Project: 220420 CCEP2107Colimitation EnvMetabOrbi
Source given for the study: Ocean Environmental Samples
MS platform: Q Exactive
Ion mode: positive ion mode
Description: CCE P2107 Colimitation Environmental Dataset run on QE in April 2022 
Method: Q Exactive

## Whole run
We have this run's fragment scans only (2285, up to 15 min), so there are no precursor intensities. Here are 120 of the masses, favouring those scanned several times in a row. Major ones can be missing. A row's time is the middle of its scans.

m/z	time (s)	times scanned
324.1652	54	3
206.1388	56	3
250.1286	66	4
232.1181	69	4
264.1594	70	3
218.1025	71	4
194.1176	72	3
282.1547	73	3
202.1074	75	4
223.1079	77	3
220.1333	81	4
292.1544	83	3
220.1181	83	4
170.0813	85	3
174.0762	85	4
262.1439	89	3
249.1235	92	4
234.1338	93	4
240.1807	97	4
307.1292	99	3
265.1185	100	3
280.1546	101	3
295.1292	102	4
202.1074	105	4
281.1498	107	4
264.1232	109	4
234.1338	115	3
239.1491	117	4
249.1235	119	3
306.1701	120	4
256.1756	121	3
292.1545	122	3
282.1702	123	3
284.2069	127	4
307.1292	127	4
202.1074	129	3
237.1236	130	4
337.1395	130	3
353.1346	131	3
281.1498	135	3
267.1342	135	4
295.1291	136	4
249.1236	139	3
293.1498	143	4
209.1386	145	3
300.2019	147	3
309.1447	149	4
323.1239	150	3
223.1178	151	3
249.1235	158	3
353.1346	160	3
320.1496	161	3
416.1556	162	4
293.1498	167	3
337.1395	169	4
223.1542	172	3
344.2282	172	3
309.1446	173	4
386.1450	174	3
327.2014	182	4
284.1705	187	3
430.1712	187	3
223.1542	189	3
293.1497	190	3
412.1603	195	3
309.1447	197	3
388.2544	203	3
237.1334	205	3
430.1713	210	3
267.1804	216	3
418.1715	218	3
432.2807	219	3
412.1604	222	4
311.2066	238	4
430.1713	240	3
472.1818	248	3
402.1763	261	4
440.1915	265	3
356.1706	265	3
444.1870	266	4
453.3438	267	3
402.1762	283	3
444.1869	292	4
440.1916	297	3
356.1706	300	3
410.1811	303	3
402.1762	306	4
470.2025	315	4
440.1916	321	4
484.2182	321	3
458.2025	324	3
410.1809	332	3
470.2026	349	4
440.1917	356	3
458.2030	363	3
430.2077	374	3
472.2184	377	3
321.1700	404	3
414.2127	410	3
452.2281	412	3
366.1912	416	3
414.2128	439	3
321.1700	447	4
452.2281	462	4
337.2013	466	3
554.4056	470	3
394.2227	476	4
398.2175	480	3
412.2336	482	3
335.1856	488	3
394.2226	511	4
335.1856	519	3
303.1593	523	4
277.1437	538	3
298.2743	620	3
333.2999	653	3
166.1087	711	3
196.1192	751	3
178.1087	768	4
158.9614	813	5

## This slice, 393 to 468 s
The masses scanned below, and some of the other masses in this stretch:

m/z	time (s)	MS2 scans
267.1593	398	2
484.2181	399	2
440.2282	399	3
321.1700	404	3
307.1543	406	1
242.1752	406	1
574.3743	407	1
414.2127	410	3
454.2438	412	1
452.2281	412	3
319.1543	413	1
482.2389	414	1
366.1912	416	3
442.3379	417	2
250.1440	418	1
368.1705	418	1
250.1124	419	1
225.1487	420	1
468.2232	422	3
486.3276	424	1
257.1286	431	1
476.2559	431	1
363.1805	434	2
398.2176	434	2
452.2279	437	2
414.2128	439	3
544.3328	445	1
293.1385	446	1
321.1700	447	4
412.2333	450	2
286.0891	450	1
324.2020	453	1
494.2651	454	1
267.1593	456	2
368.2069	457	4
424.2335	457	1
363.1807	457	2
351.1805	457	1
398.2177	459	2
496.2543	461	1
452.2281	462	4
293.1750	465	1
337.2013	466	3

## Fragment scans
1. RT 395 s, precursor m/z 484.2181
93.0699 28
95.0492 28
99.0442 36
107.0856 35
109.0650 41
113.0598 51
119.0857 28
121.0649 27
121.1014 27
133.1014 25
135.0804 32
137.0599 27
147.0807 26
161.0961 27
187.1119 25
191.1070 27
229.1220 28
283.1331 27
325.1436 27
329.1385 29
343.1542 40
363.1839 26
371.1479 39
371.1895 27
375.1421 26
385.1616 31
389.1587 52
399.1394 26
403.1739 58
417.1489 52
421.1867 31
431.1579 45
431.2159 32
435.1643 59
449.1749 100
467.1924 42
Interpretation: The ion is C23H34NO10+. (p = 0.99).
Peaks: 467.1924: C23H31O10+ | 435.1643: C22H27O9+ | 431.2159: C20H33NO9+• | 421.1867: C22H29O8+ | 389.1587: C21H25O7+ | 343.1542: C20H23O5+ | 325.1436: C20H21O4+ | 229.1220: C15H17O2+ | 191.1070: C12H15O2+ | 187.1119: C13H15O+ | 161.0961: C11H13O+ | 147.0807: C10H11O+ | 137.0599: C8H9O2+ | 135.0804: C9H11O+ | 133.1014: C10H13+ | 121.1014: C9H13+ | 121.0649: C8H9O+ | 119.0857: C9H11+ | 113.0598: C6H9O2+ | 109.0650: C7H9O+ | 107.0856: C8H11+ | 99.0442: C5H7O2+ | 95.0492: C6H7O+ | 93.0699: C7H9+

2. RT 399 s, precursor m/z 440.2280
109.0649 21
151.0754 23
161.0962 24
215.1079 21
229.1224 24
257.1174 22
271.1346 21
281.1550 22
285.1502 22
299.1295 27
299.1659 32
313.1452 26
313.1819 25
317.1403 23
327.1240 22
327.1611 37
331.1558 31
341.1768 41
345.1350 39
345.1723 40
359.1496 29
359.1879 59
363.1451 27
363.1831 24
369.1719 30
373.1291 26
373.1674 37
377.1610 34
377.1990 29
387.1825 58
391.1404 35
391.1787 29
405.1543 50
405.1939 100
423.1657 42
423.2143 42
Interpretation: The ion is C22H34NO8+. A better scan would help confirm this.

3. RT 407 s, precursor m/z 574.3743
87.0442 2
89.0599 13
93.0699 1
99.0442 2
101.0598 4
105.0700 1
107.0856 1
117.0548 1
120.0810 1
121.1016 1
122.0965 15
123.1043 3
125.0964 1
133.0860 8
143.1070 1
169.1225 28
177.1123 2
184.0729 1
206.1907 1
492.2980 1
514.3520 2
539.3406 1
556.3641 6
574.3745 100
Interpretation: Ion formula probably C33H52NO7+. A better scan would help confirm this. (p = 0.76).
Peaks: 574.3745: C33H52NO7+ (precursor) | 556.3641: C33H50NO6+ | 514.3520: C31H48NO5+ | 206.1907: C14H24N+ | 169.1225: C10H17O2+ | 125.0964: C8H13O+ | 122.0965: C8H12N+ | 120.0810: C8H10N+ | 117.0548: C5H9O3+ | 107.0856: C8H11+ | 101.0598: C5H9O2+ | 99.0442: C5H7O2+ | 93.0699: C7H9+ | 87.0442: C4H7O2+

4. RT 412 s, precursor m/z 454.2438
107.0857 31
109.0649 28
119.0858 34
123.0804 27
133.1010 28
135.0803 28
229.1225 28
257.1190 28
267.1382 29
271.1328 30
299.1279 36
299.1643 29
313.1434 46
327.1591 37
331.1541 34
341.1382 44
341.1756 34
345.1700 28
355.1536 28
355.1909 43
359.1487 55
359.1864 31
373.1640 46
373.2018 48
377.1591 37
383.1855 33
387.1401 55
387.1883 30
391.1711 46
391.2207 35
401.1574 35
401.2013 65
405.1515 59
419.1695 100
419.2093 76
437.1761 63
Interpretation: The ion is C23H36NO8+. (p = 1.00).
Peaks: 387.1883: C18H29NO8+• | 383.1855: C23H27O5+ | 377.1591: C20H25O7+ | 373.2018: C22H29O5+ | 373.1640: C21H25O6+ | 359.1864: C21H27O5+ | 359.1487: C20H23O6+ | 355.1909: C22H27O4+ | 355.1536: C21H23O5+ | 345.1700: C20H25O5+ | 341.1756: C21H25O4+ | 341.1382: C20H21O5+ | 327.1591: C20H23O4+ | 229.1225: C15H17O2+ | 135.0803: C9H11O+ | 133.1010: C10H13+ | 123.0804: C8H11O+ | 119.0858: C9H11+ | 109.0649: C7H9O+ | 107.0857: C8H11+

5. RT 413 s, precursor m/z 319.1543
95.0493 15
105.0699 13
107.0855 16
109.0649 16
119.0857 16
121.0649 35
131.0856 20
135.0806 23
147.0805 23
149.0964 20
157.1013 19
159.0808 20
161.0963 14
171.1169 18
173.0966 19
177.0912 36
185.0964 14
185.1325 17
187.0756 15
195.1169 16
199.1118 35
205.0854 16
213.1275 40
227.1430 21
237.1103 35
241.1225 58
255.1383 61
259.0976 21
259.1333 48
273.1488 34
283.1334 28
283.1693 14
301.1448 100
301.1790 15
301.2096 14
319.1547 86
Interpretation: Likely formula C18H22O5 ([M+H]+, ion C18H23O5+). (p = 0.88).
Peaks: 319.1547: C18H23O5+ (precursor) | 283.1334: C18H19O3+ | 273.1488: C17H21O3+ | 259.1333: C16H19O3+ | 259.0976: C15H15O4+ | 255.1383: C17H19O2+ | 241.1225: C16H17O2+ | 227.1430: C16H19O+ | 213.1275: C15H17O+ | 205.0854: C12H13O3+ | 199.1118: C14H15O+ | 195.1169: C15H15+ | 187.0756: C12H11O2+ | 185.1325: C14H17+ | 185.0964: C13H13O+ | 177.0912: C11H13O2+ | 173.0966: C12H13O+ | 171.1169: C13H15+ | 161.0963: C11H13O+ | 159.0808: C11H11O+ | 157.1013: C12H13+ | 149.0964: C10H13O+ | 147.0805: C10H11O+ | 135.0806: C9H11O+ | 131.0856: C10H11+ | 121.0649: C8H9O+ | 119.0857: C9H11+ | 109.0649: C7H9O+ | 107.0855: C8H11+ | 105.0699: C8H9+ | 95.0493: C6H7O+

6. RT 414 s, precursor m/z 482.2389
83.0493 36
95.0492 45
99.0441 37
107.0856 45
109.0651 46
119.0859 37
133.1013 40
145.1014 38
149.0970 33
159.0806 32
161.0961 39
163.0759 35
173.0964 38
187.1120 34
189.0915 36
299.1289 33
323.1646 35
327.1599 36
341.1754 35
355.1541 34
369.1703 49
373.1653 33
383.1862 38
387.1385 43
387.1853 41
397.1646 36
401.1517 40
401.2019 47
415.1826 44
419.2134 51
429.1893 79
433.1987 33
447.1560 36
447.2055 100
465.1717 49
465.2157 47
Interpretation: Likely formula C24H32O9 ([M+NH4]+, ion C24H36NO9+). (p = 0.90).
Peaks: 397.1646: C23H25O6+ | 383.1862: C23H27O5+ | 373.1653: C21H25O6+ | 369.1703: C22H25O5+ | 355.1541: C21H23O5+ | 341.1754: C21H25O4+ | 323.1646: C21H23O3+ | 189.0915: C12H13O2+ | 187.1120: C13H15O+ | 173.0964: C12H13O+ | 163.0759: C10H11O2+ | 161.0961: C11H13O+ | 159.0806: C11H11O+ | 149.0970: C10H13O+ | 145.1014: C11H13+ | 133.1013: C10H13+ | 119.0859: C9H11+ | 109.0651: C7H9O+ | 107.0856: C8H11+ | 99.0441: C5H7O2+ | 95.0492: C6H7O+ | 83.0493: C5H7O+

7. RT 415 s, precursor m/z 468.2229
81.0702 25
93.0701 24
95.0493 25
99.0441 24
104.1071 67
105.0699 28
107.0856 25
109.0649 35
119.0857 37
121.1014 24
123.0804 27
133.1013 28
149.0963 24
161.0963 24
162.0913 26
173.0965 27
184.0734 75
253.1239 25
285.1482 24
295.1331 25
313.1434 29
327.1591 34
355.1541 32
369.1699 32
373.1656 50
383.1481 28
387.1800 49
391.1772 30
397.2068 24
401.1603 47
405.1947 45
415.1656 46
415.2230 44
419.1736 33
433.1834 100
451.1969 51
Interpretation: Losses from the precursor: NH3 to 451.1969. Low-mass fragments fit 149.0963 C10H13O+, 133.1013 C10H13+, 123.0804 C8H11O+, 121.1014 C9H13+, 119.0857 C9H11+, 109.0649 C7H9O+, 107.0856 C8H11+, 105.0699 C8H9+, 104.1071 C5H14NO+, 99.0441 C5H7O2+, 95.0493 C6H7O+, 93.0701 C7H9+, 81.0702 C6H9+.

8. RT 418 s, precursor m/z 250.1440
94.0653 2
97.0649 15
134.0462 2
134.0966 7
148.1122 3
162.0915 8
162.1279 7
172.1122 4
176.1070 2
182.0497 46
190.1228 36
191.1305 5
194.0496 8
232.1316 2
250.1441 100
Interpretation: The ion is C14H20NO3+. (p = 1.00).
Peaks: 250.1441: C14H20NO3+ (precursor) | 191.1305: C12H17NO+• | 190.1228: C12H16NO+ | 176.1070: C11H14NO+ | 172.1122: C12H14N+ | 162.1279: C11H16N+ | 162.0915: C10H12NO+ | 148.1122: C10H14N+ | 134.0966: C9H12N+ | 97.0649: C6H9O+ | 94.0653: C6H8N+

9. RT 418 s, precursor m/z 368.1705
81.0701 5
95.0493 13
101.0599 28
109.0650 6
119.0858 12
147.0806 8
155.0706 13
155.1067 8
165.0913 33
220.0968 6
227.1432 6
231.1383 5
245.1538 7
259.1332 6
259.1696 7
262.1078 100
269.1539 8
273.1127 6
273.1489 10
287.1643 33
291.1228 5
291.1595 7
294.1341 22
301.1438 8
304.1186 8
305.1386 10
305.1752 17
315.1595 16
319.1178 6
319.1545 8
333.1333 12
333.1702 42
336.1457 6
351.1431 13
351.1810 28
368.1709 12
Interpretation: Ion formula probably C18H26NO7+. (p = 0.62).
Peaks: 368.1709: C18H26NO7+ (precursor) | 333.1333: C18H21O6+ | 319.1178: C17H19O6+ | 305.1386: C17H21O5+ | 304.1186: C16H18NO5+ | 294.1341: C15H20NO5+ | 291.1595: C17H23O4+ | 291.1228: C16H19O5+ | 273.1489: C17H21O3+ | 273.1127: C16H17O4+ | 262.1078: C14H16NO4+ | 259.1696: C17H23O2+ | 259.1332: C16H19O3+ | 245.1538: C16H21O2+ | 231.1383: C15H19O2+ | 227.1432: C16H19O+ | 220.0968: C12H14NO3+ | 165.0913: C10H13O2+ | 155.1067: C9H15O2+ | 155.0706: C8H11O3+ | 147.0806: C10H11O+ | 119.0858: C9H11+ | 109.0650: C7H9O+ | 101.0599: C5H9O2+ | 95.0493: C6H7O+ | 81.0701: C6H9+

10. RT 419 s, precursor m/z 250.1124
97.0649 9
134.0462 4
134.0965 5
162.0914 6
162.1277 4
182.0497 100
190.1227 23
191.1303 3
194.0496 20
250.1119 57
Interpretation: [M+H]+ of C11H15N5S, probably N-(3-methylbut-2-enyl)-2-methylsulfanyl-7H-purin-6-amine, CSc1nc(NCC=C(C)C)c2[nH]cnc2n1. (p = 0.76). Class: Imidazopyrimidines.
Structure candidates for C11H15N5S [M+H]+, most likely first: N-(3-methylbut-2-enyl)-2-methylsulfanyl-7H-purin-6-amine, CSc1nc(NCC=C(C)C)c2[nH]cnc2n1 76% | other 24%
Peaks: 250.1119: C11H16N5S+ (precursor) | 194.0496: C7H8N5S+ (*CNc1nc(SC)nc2nc[nH]c12) | 182.0497: C6H8N5S+ (*Nc1nc(SC)nc2nc[nH]c12) | 134.0965: C9H12N+

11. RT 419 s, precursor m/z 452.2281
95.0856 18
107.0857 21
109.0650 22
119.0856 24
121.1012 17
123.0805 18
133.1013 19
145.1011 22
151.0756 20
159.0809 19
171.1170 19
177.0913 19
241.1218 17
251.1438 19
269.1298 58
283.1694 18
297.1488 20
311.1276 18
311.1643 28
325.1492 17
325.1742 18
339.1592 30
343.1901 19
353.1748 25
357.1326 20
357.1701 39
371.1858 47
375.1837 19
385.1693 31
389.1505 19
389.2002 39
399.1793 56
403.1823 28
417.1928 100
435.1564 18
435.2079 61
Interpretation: Likely formula C23H30O8 ([M+NH4]+, ion C23H34NO8+). (p = 0.95).
Peaks: 371.1858: C22H27O5+ | 357.1701: C21H25O5+ | 357.1326: C20H21O6+ | 353.1748: C22H25O4+ | 343.1901: C21H27O4+ | 339.1592: C21H23O4+ | 311.1643: C20H23O3+ | 283.1694: C19H23O2+ | 241.1218: C16H17O2+ | 177.0913: C11H13O2+ | 171.1170: C13H15+ | 159.0809: C11H11O+ | 151.0756: C9H11O2+ | 145.1011: C11H13+ | 133.1013: C10H13+ | 123.0805: C8H11O+ | 121.1012: C9H13+ | 119.0856: C9H11+ | 109.0650: C7H9O+ | 107.0857: C8H11+ | 95.0856: C7H11+

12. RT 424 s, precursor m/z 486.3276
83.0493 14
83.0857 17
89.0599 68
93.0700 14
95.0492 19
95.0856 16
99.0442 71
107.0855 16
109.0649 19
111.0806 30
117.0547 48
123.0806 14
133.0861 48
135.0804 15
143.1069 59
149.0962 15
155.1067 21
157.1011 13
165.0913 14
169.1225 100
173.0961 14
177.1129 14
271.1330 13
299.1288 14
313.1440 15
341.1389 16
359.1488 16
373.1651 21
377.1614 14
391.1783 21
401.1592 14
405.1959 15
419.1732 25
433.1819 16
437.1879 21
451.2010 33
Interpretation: Likely formula C22H44O10 ([M+NH4]+, ion C22H48NO10+). (p = 0.90).
Peaks: 177.1129: C8H17O4+ | 173.0961: C12H13O+ | 169.1225: C10H17O2+ | 165.0913: C10H13O2+ | 157.1011: C12H13+ | 155.1067: C9H15O2+ | 149.0962: C10H13O+ | 143.1069: C8H15O2+ | 135.0804: C9H11O+ | 133.0861: C6H13O3+ | 123.0806: C8H11O+ | 117.0547: C5H9O3+ | 111.0806: C7H11O+ | 109.0649: C7H9O+ | 107.0855: C8H11+ | 99.0442: C5H7O2+ | 95.0856: C7H11+ | 95.0492: C6H7O+ | 93.0700: C7H9+ | 89.0599: C4H9O2+ | 83.0857: C6H11+ | 83.0493: C5H7O+

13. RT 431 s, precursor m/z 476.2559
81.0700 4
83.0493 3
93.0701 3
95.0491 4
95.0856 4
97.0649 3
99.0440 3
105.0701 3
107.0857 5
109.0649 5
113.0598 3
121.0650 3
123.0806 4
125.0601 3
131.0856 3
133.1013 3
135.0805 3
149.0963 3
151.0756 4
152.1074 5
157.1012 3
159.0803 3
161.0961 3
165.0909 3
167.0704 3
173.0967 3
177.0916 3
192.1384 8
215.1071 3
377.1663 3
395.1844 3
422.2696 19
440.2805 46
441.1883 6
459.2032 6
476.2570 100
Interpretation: Losses from the precursor: HCl to 440.2805. Low-mass fragments fit 167.0704 C9H11O3+, 159.0803 C11H11O+, 157.1012 C12H13+, 152.1074 C9H14NO+, 151.0756 C9H11O2+, 149.0963 C10H13O+, 135.0805 C9H11O+, 133.1013 C10H13+, 131.0856 C10H11+, 125.0601 C7H9O2+, 123.0806 C8H11O+, 121.0650 C8H9O+, 113.0598 C6H9O2+, 109.0649 C7H9O+, 107.0857 C8H11+, 105.0701 C8H9+, 99.0440 C5H7O2+, 97.0649 C6H9O+, 95.0856 C7H11+, 95.0491 C6H7O+, 93.0701 C7H9+, 83.0493 C5H7O+, 81.0700 C6H9+.

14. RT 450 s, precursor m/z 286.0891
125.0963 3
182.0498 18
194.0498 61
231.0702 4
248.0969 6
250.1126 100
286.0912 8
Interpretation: Likely formula C11H16ClN5S ([M+H]+, ion C11H17ClN5S+). (p = 0.74).
Peaks: 286.0912: C11H17ClN5S+ (precursor) | 250.1126: C11H16N5S+ | 194.0498: C7H8N5S+ | 182.0498: C6H8N5S+

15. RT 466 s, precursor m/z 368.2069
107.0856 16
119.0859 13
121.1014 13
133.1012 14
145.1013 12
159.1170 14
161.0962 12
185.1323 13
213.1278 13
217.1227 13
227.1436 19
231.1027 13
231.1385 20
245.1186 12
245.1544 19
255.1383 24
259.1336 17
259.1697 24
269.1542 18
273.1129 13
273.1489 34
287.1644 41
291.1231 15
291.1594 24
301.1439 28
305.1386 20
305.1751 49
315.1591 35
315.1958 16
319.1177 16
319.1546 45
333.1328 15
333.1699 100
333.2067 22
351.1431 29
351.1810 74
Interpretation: Likely formula C19H26O6 ([M+NH4]+, ion C19H30NO6+). (p = 0.99).
Peaks: 351.1810: C19H27O6+ | 333.1699: C19H25O5+ | 319.1546: C18H23O5+ | 315.1591: C19H23O4+ | 305.1751: C18H25O4+ | 305.1386: C17H21O5+ | 301.1439: C18H21O4+ | 291.1594: C17H23O4+ | 291.1231: C16H19O5+ | 287.1644: C18H23O3+ | 273.1489: C17H21O3+ | 273.1129: C16H17O4+ | 269.1542: C18H21O2+ | 259.1697: C17H23O2+ | 259.1336: C16H19O3+ | 255.1383: C17H19O2+ | 245.1544: C16H21O2+ | 231.1385: C15H19O2+ | 227.1436: C16H19O+ | 217.1227: C14H17O2+ | 185.1323: C14H17+ | 161.0962: C11H13O+ | 159.1170: C12H15+ | 145.1013: C11H13+ | 133.1012: C10H13+ | 121.1014: C9H13+ | 119.0859: C9H11+ | 107.0856: C8H11+

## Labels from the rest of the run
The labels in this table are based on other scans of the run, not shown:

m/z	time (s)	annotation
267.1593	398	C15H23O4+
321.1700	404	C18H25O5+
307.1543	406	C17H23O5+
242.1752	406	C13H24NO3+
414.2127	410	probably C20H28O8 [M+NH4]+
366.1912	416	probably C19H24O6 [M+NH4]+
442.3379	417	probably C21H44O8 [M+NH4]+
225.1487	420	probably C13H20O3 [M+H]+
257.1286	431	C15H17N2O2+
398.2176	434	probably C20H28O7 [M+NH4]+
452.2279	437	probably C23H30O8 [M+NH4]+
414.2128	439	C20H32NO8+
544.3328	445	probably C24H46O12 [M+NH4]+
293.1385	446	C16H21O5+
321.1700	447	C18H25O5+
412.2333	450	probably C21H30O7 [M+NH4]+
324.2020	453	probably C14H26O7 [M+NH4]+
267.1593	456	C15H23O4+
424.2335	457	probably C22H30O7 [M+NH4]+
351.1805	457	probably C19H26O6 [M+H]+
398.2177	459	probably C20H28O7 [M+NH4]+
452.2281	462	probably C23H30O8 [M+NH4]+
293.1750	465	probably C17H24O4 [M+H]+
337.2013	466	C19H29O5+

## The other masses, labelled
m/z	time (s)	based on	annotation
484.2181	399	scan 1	C23H34NO10+
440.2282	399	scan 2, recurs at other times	probably C22H34NO8+ (perhaps background, or a peak's tail)
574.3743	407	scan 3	tentatively C33H52NO7+
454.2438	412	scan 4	C23H36NO8+
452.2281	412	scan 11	probably C23H30O8 [M+NH4]+
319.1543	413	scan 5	probably C18H22O5 [M+H]+
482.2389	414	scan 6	probably C24H32O9 [M+NH4]+
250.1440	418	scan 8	C14H20NO3+
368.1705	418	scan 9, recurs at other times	tentatively C18H26NO7+ (perhaps background, or a peak's tail)
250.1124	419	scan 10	likely N-(3-methylbut-2-enyl)-2-methylsulfanyl-7H-purin-6-amine, C11H15N5S [M+H]+
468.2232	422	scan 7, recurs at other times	unlabelled (perhaps background, or a peak's tail)
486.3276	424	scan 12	probably C22H44O10 [M+NH4]+
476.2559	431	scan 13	unlabelled
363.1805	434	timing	probably [M+H-H2O]+ of the molecule that gives 398.2176 (C20H28O7)
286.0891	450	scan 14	probably C11H16ClN5S [M+H]+
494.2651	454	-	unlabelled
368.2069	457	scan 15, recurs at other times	probably C19H26O6 [M+NH4]+ (perhaps background, or a peak's tail)
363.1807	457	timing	probably [M+H-H2O]+ of the molecule that gives 398.2177 (C20H28O7)
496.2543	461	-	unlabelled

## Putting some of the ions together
- At 434 s, 2 masses probably come from one molecule, C20H28O7: 398.2176 [M+NH4]+ and 363.1805 [M+H-H2O]+.
- At 459 s, 2 masses probably come from one molecule, C20H28O7: 398.2177 [M+NH4]+ and 363.1807 [M+H-H2O]+.